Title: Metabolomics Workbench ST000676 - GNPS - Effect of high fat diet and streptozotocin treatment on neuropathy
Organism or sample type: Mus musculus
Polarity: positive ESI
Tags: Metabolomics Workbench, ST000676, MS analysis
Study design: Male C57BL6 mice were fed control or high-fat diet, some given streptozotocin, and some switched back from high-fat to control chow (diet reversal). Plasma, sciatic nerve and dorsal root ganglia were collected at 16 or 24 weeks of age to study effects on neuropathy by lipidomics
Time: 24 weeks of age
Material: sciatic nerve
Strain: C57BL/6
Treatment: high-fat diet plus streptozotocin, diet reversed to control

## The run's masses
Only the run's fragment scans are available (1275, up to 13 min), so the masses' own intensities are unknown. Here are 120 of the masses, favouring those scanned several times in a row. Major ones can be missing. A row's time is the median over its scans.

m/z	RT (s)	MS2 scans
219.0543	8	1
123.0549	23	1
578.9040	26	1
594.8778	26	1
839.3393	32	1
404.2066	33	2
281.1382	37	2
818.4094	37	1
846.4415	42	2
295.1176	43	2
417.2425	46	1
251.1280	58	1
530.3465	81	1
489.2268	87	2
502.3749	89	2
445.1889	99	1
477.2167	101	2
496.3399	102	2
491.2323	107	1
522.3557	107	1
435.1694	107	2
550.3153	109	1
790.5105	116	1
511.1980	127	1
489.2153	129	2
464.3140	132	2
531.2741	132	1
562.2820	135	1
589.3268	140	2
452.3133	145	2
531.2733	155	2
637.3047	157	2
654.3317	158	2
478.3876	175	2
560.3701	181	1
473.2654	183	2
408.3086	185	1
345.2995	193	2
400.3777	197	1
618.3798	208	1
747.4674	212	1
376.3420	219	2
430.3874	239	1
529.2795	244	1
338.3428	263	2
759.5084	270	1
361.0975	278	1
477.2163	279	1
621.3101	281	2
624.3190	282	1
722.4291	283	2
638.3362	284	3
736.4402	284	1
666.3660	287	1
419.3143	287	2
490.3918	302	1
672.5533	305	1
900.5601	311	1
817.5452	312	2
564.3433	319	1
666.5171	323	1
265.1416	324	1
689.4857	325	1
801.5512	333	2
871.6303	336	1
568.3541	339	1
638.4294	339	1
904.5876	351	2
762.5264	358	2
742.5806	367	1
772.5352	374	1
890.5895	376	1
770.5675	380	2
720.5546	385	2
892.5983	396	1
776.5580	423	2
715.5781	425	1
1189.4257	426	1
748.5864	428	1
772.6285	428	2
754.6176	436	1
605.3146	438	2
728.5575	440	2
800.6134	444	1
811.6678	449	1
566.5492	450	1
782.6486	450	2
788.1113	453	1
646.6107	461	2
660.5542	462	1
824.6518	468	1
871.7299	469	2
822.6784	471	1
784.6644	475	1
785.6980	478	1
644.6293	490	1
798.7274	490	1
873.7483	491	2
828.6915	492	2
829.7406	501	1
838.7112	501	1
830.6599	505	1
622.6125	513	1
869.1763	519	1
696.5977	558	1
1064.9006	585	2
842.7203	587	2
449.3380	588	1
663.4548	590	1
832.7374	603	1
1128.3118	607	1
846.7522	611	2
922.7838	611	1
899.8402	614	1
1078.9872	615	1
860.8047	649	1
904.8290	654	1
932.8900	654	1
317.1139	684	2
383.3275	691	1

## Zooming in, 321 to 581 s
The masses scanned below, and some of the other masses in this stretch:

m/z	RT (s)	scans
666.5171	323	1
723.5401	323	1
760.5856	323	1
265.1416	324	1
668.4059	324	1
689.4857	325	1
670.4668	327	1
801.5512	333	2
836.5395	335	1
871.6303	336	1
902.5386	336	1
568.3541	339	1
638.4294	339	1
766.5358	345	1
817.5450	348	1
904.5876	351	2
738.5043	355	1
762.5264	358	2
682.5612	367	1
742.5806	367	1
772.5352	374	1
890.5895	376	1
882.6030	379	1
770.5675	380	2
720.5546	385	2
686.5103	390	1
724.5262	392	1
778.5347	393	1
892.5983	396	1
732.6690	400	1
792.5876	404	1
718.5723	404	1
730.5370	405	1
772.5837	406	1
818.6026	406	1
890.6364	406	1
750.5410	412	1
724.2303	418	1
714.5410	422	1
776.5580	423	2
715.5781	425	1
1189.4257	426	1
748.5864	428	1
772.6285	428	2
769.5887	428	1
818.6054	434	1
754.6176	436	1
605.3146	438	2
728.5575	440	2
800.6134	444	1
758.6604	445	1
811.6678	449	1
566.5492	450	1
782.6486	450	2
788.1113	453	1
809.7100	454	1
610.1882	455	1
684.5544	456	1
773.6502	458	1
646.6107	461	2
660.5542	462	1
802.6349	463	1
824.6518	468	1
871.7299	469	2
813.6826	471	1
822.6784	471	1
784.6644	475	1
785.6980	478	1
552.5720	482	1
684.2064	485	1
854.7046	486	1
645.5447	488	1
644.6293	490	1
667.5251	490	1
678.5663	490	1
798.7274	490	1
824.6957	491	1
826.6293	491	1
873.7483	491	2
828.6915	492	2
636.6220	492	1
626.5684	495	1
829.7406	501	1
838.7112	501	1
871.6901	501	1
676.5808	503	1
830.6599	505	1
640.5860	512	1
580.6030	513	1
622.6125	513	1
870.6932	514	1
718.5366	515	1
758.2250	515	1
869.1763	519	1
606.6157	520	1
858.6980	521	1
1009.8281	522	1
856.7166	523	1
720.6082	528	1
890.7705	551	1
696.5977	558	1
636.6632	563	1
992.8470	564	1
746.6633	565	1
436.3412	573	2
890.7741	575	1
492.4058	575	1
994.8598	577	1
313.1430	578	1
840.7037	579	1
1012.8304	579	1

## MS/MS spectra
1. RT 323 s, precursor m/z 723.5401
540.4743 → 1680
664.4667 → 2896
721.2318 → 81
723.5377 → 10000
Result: A weak lead: SM 34:2;O2, C39H77N2O6P, [M+Na]+. Confidence 0.55.
Peak assignments:
- m/z 723.5377 C39H77N2NaO6P+ (precursor)
- m/z 664.4667 C36H68NNaO6P+ (C3H9N lost)

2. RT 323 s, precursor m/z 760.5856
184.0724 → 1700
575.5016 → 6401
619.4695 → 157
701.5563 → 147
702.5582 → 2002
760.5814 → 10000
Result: Likely the lipid PC 34:1 (C42H82NO8P, [M+H]+). Confidence 0.80.
Peak assignments:
- m/z 760.5814 C42H83NO8P+ (precursor)
- m/z 575.5016 C37H67O4+
- m/z 184.0724 C5H15NO4P+

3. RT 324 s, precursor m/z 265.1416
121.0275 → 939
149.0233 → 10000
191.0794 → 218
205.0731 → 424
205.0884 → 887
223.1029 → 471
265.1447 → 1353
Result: [M+H]+ of C15H20O4; a weak lead is CCCCOC(=O)c1ccccc1C(=O)OCCC or something close to it. Confidence 0.51. Likely class: Benzene and substituted derivatives.
Ranked candidates for C15H20O4 [M+H]+:
- CCCCOC(=O)c1ccccc1C(=O)OCCC 26%
- other 74%
Peak assignments:
- m/z 265.1447 C15H21O4+ (precursor)
- m/z 149.0233 C8H5O3+ (C7H16O lost)
- m/z 121.0275 C7H5O2+ (C8H16O2 lost)

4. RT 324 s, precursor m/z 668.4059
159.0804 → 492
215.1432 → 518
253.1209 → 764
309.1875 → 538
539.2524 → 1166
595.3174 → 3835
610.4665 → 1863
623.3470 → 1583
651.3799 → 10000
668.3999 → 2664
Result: Precursor loses NH3 to 651.3799, C2H7N to 623.3470. No formula scored well. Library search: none.

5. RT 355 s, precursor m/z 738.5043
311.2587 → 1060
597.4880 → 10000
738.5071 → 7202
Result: Ion formula C41H73NO8P+; adduct and structure open. Confidence 0.99. Likely class: Glycerophospholipids.
Peak assignments:
- m/z 738.5071 C41H73NO8P+ (precursor)
- m/z 597.4880 C39H65O4+ (C2H8NO4P lost)
- m/z 311.2587 C19H35O3+

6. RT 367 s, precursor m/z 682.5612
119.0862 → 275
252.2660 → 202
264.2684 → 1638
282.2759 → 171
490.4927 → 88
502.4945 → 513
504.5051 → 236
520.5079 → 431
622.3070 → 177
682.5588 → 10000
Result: Likely the lipid HexCer 34:1;O2 (C40H77NO8, [M+H-H2O]+). Confidence 0.79.
Peak assignments:
- m/z 682.5588 C40H76NO7+ (precursor)
- m/z 520.5079 C34H66NO2+ (C6H10O5 lost)
- m/z 502.4945 C34H64NO+ (C6H12O6 lost)
- m/z 264.2684 C18H34N+
- m/z 119.0862 C9H11+

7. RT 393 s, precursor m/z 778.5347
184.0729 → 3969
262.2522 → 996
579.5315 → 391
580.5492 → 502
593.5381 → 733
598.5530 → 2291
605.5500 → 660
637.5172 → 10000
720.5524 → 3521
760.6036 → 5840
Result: Ion formula C44H77NO8P+; adduct and structure open. Confidence 0.97. Likely class: Glycerophospholipids.
Peak assignments:
- m/z 637.5172 C42H69O4+ (C2H8NO4P lost)
- m/z 605.5500 C39H73O4+ (C5H4NO4P lost)
- m/z 598.5530 C40H72NO2+ (C4H5O6P lost)
- m/z 262.2522 C18H32N+
- m/z 184.0729 C5H15NO4P+

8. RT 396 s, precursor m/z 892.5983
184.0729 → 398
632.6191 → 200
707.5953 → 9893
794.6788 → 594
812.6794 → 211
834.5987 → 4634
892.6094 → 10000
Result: C50H87NO10P+; most likely C50H86NO10P as [M+H]+. No structure assigned. Confidence 0.94. Likely class: Glycerophospholipids.
Peak assignments:
- m/z 892.6094 C50H87NO10P+ (precursor)
- m/z 834.5987 C48H85NO8P+ (C2H2O2 lost)
- m/z 184.0729 C5H15NO4P+

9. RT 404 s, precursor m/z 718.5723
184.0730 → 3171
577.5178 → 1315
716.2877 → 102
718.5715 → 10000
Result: C40H81NO7P+; most likely C40H80NO7P as [M+H]+. No structure assigned. Confidence 0.93. Likely class: Glycerophospholipids.
Peak assignments:
- m/z 718.5715 C40H81NO7P+ (precursor)
- m/z 577.5178 C37H69O4+
- m/z 184.0730 C5H15NO4P+

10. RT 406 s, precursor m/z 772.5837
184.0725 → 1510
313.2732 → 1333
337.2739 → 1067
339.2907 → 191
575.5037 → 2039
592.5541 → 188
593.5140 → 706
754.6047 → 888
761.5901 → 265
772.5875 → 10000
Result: Formula only (level 4): ion C43H83NO8P+; adduct uncertain.
Peak assignments:
- m/z 772.5875 C43H83NO8P+ (precursor)
- m/z 593.5140 C37H69O5+ (C6H14NO3P lost)
- m/z 575.5037 C37H67O4+ (C6H16NO4P lost)
- m/z 339.2907 C21H39O3+
- m/z 337.2739 C21H37O3+
- m/z 313.2732 C19H37O3+
- m/z 184.0725 C5H15NO4P+

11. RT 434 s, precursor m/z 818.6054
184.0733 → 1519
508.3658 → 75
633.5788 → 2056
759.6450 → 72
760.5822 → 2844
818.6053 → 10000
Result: ether phosphatidylcholine; PC O-40:7; C48H84NO7P; [M+H]+.
Peak assignments:
- m/z 818.6053 C48H85NO7P+ (precursor)
- m/z 633.5788 C41H77O4+ (C7H8NO3P lost)
- m/z 184.0733 C5H15NO4P+

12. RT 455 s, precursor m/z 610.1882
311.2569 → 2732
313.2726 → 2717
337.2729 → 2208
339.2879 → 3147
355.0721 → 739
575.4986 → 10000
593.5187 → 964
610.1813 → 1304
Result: Reads as siloxane background ion. Confidence 0.95.

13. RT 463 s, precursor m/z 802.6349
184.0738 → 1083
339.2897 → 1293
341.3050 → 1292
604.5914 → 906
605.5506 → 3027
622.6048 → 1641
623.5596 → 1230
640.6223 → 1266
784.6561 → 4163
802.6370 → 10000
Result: Formula only (level 4): ion C45H88NO10+; adduct uncertain.
Peak assignments:
- m/z 802.6370 C45H88NO10+ (precursor)
- m/z 640.6223 C40H82NO4+ (C5H6O6 lost)
- m/z 623.5596 C39H75O5+ (C6H13NO5 lost)
- m/z 622.6048 C44H78O+•
- m/z 605.5506 C39H73O4+ (C6H15NO6 lost)
- m/z 604.5914 C44H76+•
- m/z 341.3050 C21H41O3+
- m/z 339.2897 C21H39O3+

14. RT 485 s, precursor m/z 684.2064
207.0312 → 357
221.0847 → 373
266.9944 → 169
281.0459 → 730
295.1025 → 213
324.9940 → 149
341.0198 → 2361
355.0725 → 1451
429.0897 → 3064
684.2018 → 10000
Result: Reads as siloxane background ion. Confidence 0.95.

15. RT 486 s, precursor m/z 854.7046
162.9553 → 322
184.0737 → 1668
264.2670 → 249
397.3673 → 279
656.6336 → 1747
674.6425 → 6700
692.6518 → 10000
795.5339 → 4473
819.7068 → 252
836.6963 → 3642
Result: C50H96NO9+; most likely C50H95NO9 as [M+H]+. No structure assigned. Confidence 0.83. Likely class: Sphingolipids. A better scan would help confirm this.
Peak assignments:
- m/z 836.6963 C50H94NO8+ (H2O lost)
- m/z 692.6518 C44H86NO4+ (C6H10O5 lost)
- m/z 674.6425 C44H84NO3+ (C6H12O6 lost)
- m/z 656.6336 C44H82NO2+ (C6H14O7 lost)

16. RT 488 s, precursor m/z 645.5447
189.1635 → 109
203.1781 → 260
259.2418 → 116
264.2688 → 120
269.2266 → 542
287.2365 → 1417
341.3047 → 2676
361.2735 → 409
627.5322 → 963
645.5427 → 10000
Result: Best ion formula, uncertain: C41H73O5+.
Peak assignments:
- m/z 645.5427 C41H73O5+ (precursor)
- m/z 627.5322 C41H71O4+ (H2O lost)
- m/z 361.2735 C23H37O3+
- m/z 341.3047 C21H41O3+
- m/z 287.2365 C20H31O+
- m/z 269.2266 C20H29+
- m/z 259.2418 C19H31+
- m/z 203.1781 C15H23+
- m/z 189.1635 C14H21+

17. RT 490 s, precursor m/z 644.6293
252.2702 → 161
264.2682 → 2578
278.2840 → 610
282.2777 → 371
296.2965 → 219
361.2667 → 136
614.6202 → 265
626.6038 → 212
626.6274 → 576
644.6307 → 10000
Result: Formula only (level 4): ion C43H82NO2+; adduct uncertain.
Peak assignments:
- m/z 644.6307 C43H82NO2+ (precursor)
- m/z 614.6202 C42H80NO+ (CH2O lost)
- m/z 282.2777 C18H36NO+
- m/z 278.2840 C19H36N+
- m/z 264.2682 C18H34N+

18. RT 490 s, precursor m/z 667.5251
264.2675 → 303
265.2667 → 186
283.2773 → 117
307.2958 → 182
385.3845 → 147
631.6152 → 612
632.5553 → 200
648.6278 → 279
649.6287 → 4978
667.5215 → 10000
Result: Ion formula C41H72NaO5+; adduct and structure open. Another ion of the same compound would help confirm this.

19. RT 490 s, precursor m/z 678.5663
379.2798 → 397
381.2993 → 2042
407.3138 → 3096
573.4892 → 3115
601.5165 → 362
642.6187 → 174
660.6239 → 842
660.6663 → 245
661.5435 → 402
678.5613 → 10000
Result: Lipid: TG 38:3 (C41H72O6, [M+NH4]+).
Peak assignments:
- m/z 678.5613 C41H76NO6+ (precursor)
- m/z 661.5435 C41H73O6+ (NH3 lost)
- m/z 601.5165 C39H69O4+ (C2H7NO2 lost)
- m/z 573.4892 C37H65O4+ (C4H11NO2 lost)
- m/z 407.3138 C25H43O4+
- m/z 381.2993 C23H41O4+

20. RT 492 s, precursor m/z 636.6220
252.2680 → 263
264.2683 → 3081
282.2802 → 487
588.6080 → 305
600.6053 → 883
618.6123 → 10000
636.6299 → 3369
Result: Ion formula C41H82NO3+; adduct and structure open.

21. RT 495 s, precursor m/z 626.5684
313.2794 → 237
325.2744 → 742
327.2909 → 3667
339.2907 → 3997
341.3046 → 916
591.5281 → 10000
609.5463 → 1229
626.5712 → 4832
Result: Ion formula C38H76NO5+; adduct and structure open.

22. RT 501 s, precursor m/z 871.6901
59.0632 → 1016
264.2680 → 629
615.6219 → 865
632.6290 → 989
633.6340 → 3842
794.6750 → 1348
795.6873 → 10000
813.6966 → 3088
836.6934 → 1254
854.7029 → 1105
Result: Likely the lipid PC 42:2 (C50H96NO8P, [M+H]+). What was isolated is the M+1 isotope of that ion. Confidence 0.73.

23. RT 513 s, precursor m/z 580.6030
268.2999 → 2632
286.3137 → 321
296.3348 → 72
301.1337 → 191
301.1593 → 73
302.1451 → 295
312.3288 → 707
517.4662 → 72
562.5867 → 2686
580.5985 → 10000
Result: Best ion formula, uncertain: C38H78NO2+. A better scan would help confirm this.

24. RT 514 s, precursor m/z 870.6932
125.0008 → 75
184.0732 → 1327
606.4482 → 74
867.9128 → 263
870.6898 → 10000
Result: C50H97NO8P+; most likely C50H96NO8P as [M+H]+. No structure assigned. Confidence 0.92. Likely class: Glycerophospholipids.
Peak assignments:
- m/z 870.6898 C50H97NO8P+ (precursor)
- m/z 606.4482 C32H65NO7P+
- m/z 184.0732 C5H15NO4P+

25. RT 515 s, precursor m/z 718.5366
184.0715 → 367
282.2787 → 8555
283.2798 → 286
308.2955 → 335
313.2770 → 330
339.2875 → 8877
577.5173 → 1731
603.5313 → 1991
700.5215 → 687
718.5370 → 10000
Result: C39H77NO8P+; most likely C39H76NO8P as [M+H]+. No structure assigned. Confidence 0.95. Likely class: Glycerophospholipids.
Peak assignments:
- m/z 718.5370 C39H77NO8P+ (precursor)
- m/z 577.5173 C37H69O4+ (C2H8NO4P lost)
- m/z 339.2875 C21H39O3+
- m/z 282.2787 C18H36NO+

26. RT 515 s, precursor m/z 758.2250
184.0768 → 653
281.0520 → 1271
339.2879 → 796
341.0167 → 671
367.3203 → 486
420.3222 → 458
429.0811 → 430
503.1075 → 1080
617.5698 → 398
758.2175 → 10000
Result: Reads as siloxane background ion. A better scan would help confirm this. Confidence 0.90.

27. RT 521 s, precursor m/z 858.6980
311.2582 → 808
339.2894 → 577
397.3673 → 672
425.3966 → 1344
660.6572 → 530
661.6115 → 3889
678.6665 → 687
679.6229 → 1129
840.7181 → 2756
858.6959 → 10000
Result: [M+NH4]+ of MGDG 40:1, C49H92O10 (rule-based lipid annotation).
Peak assignments:
- m/z 858.6959 C49H96NO10+ (precursor)
- m/z 679.6229 C43H83O5+ (C6H13NO5 lost)
- m/z 678.6665 C48H86O+•
- m/z 661.6115 C43H81O4+ (C6H15NO6 lost)
- m/z 660.6572 C48H84+•
- m/z 425.3966 C27H53O3+
- m/z 397.3673 C25H49O3+
- m/z 339.2894 C21H39O3+
- m/z 311.2582 C19H35O3+

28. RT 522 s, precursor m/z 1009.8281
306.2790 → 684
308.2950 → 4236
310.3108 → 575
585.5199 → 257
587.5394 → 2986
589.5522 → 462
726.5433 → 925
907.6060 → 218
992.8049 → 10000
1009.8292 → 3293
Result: Best ion formula, uncertain: C59H114N2O8P+. Confidence 0.65.
Ranked candidates for C59H110NO8P [M+NH4]+:
- CCCCCC=CCC=CCCCCCCCC(=O)OC(COCCCCCCCCC=CCCCCCCCC)COP(=O)(O)OCCNC(=O)CCCCCCCC=CCCCCCCCC 26%
- other 74%
Peak assignments:
- m/z 1009.8292 C59H114N2O8P+ (precursor)
- m/z 992.8049 C59H111NO8P+ (NH3 lost)
- m/z 726.5433 C41H77NO7P+
- m/z 310.3108 C20H40NO+
- m/z 308.2950 C20H38NO+
- m/z 306.2790 C20H36NO+

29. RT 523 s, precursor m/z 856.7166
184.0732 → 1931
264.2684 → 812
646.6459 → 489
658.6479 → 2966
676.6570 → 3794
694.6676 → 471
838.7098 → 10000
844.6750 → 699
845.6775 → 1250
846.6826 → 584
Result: A weak lead: HexCer 44:1;O3, C50H97NO9, [M+H]+. Confidence 0.50.
Peak assignments:
- m/z 838.7098 C50H96NO8+ (H2O lost)
- m/z 694.6676 C44H88NO4+ (C6H10O5 lost)
- m/z 676.6570 C44H86NO3+ (C6H12O6 lost)
- m/z 658.6479 C44H84NO2+ (C6H14O7 lost)
- m/z 646.6459 C43H84NO2+
- m/z 264.2684 C18H34N+

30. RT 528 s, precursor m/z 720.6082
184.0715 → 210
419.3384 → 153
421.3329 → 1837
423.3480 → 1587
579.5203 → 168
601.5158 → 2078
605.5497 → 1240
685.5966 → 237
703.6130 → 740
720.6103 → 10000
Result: Ion formula C44H82NO6+; adduct and structure open. Confidence 0.99. Likely class: Glycerolipids.
Peak assignments:
- m/z 720.6103 C44H82NO6+ (precursor)
- m/z 703.6130 C44H81NO5+•
- m/z 685.5966 C44H79NO4+•
- m/z 605.5497 C39H73O4+ (C5H9NO2 lost)
- m/z 601.5158 C39H69O4+ (C5H13NO2 lost)
- m/z 423.3480 C26H47O4+
- m/z 421.3329 C26H45O4+

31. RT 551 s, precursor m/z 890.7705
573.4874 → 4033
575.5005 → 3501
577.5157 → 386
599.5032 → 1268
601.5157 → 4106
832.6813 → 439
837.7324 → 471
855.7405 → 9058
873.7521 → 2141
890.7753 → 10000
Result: Best ion formula, uncertain: C55H104NO7+.
Peak assignments:
- m/z 890.7753 C55H104NO7+ (precursor)
- m/z 873.7521 C55H101O7+ (NH3 lost)
- m/z 855.7405 C55H99O6+ (H2O + NH3 lost)
- m/z 837.7324 C55H97O5+ (2 H2O + NH3 lost)
- m/z 601.5157 C39H69O4+
- m/z 577.5157 C37H69O4+
- m/z 575.5005 C37H67O4+
- m/z 573.4874 C37H65O4+

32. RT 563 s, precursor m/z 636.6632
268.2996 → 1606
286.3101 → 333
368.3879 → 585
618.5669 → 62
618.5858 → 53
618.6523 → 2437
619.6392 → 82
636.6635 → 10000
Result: [M+H]+ of C42H85NO2; a weak lead is N-[(2S,3R)-3-hydroxyoctadecan-2-yl]tetracosanamide, CCCCCCCCCCCCCCCCCCCCCCCC(=O)NC(C)C(O)CCCCCCCCCCCCCCC or something close to it. Confidence 0.53.
Peak assignments:
- m/z 636.6635 C42H86NO2+ (precursor)
- m/z 618.6523 C42H84NO+ (H2O lost)
- m/z 368.3879 C24H50NO+
- m/z 286.3101 C18H40NO+
- m/z 268.2996 C18H38N+

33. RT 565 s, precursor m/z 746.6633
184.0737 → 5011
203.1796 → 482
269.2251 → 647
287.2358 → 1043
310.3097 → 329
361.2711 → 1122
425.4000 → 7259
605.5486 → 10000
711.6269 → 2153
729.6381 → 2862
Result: DG 20:4_24:0, C47H84O5, [M+NH4]+; diacylglycerol by its class-specific fragments.
Peak assignments:
- m/z 729.6381 C47H85O5+ (NH3 lost)
- m/z 711.6269 C47H83O4+ (H2O + NH3 lost)
- m/z 605.5486 C39H73O4+ (C8H15NO lost)
- m/z 425.4000 C27H53O3+
- m/z 361.2711 C23H37O3+
- m/z 287.2358 C20H31O+
- m/z 269.2251 C20H29+
- m/z 203.1796 C15H23+

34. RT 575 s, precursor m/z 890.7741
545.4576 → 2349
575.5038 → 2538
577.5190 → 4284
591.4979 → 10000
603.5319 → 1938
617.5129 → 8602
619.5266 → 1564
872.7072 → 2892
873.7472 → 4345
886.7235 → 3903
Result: Best ion formula, uncertain: C55H104NO7+.
Peak assignments:
- m/z 619.5266 C39H71O5+
- m/z 617.5129 C39H69O5+
- m/z 603.5319 C39H71O4+
- m/z 591.4979 C37H67O5+
- m/z 577.5190 C37H69O4+
- m/z 575.5038 C37H67O4+
- m/z 545.4576 C35H61O4+

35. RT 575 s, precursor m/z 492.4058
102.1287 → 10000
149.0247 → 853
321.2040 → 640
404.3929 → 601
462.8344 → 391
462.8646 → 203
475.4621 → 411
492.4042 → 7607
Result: Best ion formula, uncertain: C30H54NO4+. A better scan would help confirm this.

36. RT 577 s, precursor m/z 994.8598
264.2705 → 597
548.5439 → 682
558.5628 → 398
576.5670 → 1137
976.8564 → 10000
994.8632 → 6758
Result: C60H116NO9+; most likely C60H115NO9 as [M+H]+. No structure assigned. Confidence 0.91.
Ranked candidates for C60H115NO9 [M+H]+:
- CCCCCCCCCCCCCC=CC(O)C(COC1OC(CO)C(O)C(O)C1OC(=O)CCCCCCCCCCCCCCC)NC(=O)CCCCCCCCCCCCCCCCCCC (in silico) 17%
- CCCCCCCCCCCCCC=CC(O)C(COC1OC(COC(=O)CCCCCCCCCCCCCCC)C(O)C(O)C1O)NC(=O)CCCCCCCCCCCCCCCCCCC (in silico) 4%
- other 79%
Peak assignments:
- m/z 994.8632 C60H116NO9+ (precursor)
- m/z 976.8564 C60H114NO8+ (H2O lost)
- m/z 576.5670 C38H74NO2+

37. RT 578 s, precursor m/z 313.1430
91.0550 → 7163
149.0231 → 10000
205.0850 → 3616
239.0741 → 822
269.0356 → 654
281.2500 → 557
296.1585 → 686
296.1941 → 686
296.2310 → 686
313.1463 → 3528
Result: Ranked ion formulas (unconfirmed): C19H21O4+, score 0.87. If right, neutral C19H20O4, [M+H]+. If C19H21O4+: assigned ions: 205.0850 C12H13O3+, 149.0231 C8H5O3+, 91.0550 C7H7+. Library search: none.

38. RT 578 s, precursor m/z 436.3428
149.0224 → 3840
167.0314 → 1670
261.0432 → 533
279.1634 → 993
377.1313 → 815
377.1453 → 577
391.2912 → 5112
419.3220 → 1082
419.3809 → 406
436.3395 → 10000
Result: Best ion formula, uncertain: C26H46NO4+. A better scan would help confirm this.

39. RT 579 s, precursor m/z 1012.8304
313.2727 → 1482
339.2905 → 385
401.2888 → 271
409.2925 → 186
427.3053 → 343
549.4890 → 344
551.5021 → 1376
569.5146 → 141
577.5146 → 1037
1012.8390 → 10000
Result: No formula scored well. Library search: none. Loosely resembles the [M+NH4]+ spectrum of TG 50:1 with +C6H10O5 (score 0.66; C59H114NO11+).

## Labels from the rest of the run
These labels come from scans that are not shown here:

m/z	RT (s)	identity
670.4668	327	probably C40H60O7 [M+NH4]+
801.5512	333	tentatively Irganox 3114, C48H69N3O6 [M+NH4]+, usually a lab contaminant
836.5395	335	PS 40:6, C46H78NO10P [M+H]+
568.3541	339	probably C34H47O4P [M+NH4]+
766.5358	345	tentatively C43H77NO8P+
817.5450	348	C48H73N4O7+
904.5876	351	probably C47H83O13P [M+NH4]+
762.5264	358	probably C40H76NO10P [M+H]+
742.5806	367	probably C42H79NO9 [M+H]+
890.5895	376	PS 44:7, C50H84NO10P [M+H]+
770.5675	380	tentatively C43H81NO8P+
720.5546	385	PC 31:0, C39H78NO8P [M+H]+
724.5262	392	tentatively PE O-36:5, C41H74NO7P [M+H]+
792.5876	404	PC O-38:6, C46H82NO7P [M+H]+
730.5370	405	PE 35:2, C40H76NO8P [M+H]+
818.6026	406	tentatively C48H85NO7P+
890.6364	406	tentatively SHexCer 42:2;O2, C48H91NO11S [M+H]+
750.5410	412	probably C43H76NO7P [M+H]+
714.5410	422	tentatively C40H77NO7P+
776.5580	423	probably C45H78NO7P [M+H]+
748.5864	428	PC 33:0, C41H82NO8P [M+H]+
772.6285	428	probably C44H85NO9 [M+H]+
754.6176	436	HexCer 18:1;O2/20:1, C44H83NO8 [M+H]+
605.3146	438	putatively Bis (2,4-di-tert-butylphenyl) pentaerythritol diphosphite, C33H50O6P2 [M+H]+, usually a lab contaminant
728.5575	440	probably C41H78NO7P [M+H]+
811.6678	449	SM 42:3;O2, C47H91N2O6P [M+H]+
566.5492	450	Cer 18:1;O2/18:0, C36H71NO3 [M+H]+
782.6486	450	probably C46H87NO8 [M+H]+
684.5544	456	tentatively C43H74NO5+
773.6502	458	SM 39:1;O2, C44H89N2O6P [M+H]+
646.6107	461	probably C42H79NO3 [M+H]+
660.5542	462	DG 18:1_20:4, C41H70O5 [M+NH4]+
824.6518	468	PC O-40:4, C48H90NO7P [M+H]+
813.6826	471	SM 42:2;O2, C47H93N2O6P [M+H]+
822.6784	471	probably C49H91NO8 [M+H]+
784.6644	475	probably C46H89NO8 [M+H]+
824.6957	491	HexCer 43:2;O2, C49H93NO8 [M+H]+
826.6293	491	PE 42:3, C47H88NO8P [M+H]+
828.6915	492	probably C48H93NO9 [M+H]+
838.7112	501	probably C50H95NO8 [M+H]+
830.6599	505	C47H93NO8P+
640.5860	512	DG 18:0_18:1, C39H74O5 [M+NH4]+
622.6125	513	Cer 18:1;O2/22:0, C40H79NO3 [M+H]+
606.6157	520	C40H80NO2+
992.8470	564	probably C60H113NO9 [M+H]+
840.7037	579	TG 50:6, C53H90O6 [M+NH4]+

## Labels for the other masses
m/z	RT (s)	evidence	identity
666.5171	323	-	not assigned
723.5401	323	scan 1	tentatively SM 34:2;O2, C39H77N2O6P [M+Na]+
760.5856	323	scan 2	likely PC 34:1, C42H82NO8P [M+H]+
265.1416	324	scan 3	tentatively CCCCOC(=O)c1ccccc1C(=O)OCCC or an isomer, C15H20O4 [M+H]+, usually a lab contaminant
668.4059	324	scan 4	not assigned
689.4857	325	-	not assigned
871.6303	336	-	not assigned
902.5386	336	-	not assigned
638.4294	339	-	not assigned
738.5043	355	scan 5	C41H73NO8P+
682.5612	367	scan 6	likely HexCer 34:1;O2, C40H77NO8 [M+H-H2O]+
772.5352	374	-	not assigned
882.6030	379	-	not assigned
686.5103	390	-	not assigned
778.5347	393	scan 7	C44H77NO8P+
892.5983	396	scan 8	probably C50H86NO10P [M+H]+
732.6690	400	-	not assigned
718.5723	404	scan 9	probably C40H80NO7P [M+H]+
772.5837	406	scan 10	C43H83NO8P+
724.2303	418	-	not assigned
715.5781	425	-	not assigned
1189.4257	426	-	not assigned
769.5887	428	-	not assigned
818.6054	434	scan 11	PC O-40:7, C48H84NO7P [M+H]+
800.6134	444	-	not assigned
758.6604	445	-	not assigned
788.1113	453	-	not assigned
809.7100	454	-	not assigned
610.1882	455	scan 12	probably a siloxane background ion
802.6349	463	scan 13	C45H88NO10+
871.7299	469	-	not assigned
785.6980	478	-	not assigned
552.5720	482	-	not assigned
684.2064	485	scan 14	probably a siloxane background ion
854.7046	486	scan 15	probably C50H95NO9 [M+H]+
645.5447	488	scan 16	tentatively C41H73O5+
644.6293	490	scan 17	C43H82NO2+
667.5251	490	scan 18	probably C41H72NaO5+
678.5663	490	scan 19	TG 38:3, C41H72O6 [M+NH4]+
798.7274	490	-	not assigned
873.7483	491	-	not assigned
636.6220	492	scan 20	probably C41H82NO3+
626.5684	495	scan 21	probably C38H76NO5+
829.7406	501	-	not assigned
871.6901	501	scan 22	perhaps an isotope peak of C50H97NO8P+
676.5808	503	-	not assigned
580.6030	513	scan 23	tentatively C38H78NO2+
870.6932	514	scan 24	probably C50H96NO8P [M+H]+
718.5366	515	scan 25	probably C39H76NO8P [M+H]+
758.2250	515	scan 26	probably a siloxane background ion
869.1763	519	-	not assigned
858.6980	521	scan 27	MGDG 40:1, C49H92O10 [M+NH4]+
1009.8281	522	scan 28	tentatively C59H114N2O8P+
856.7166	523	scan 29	tentatively HexCer 44:1;O3, C50H97NO9 [M+H]+
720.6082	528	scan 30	C44H82NO6+
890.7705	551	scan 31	tentatively C55H104NO7+
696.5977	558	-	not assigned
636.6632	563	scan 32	tentatively N-[(2S,3R)-3-hydroxyoctadecan-2-yl]tetracosanamide or an isomer, C42H85NO2 [M+H]+
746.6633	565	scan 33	DG 20:4_24:0, C47H84O5 [M+NH4]+
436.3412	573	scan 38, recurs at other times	tentatively C26H46NO4+ (perhaps background, or a peak's tail)
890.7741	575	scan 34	tentatively C55H104NO7+
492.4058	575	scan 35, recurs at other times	tentatively C30H54NO4+ (perhaps background, or a peak's tail)
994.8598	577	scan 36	probably C60H115NO9 [M+H]+
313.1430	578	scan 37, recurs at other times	not assigned (perhaps background, or a peak's tail)
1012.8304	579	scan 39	not assigned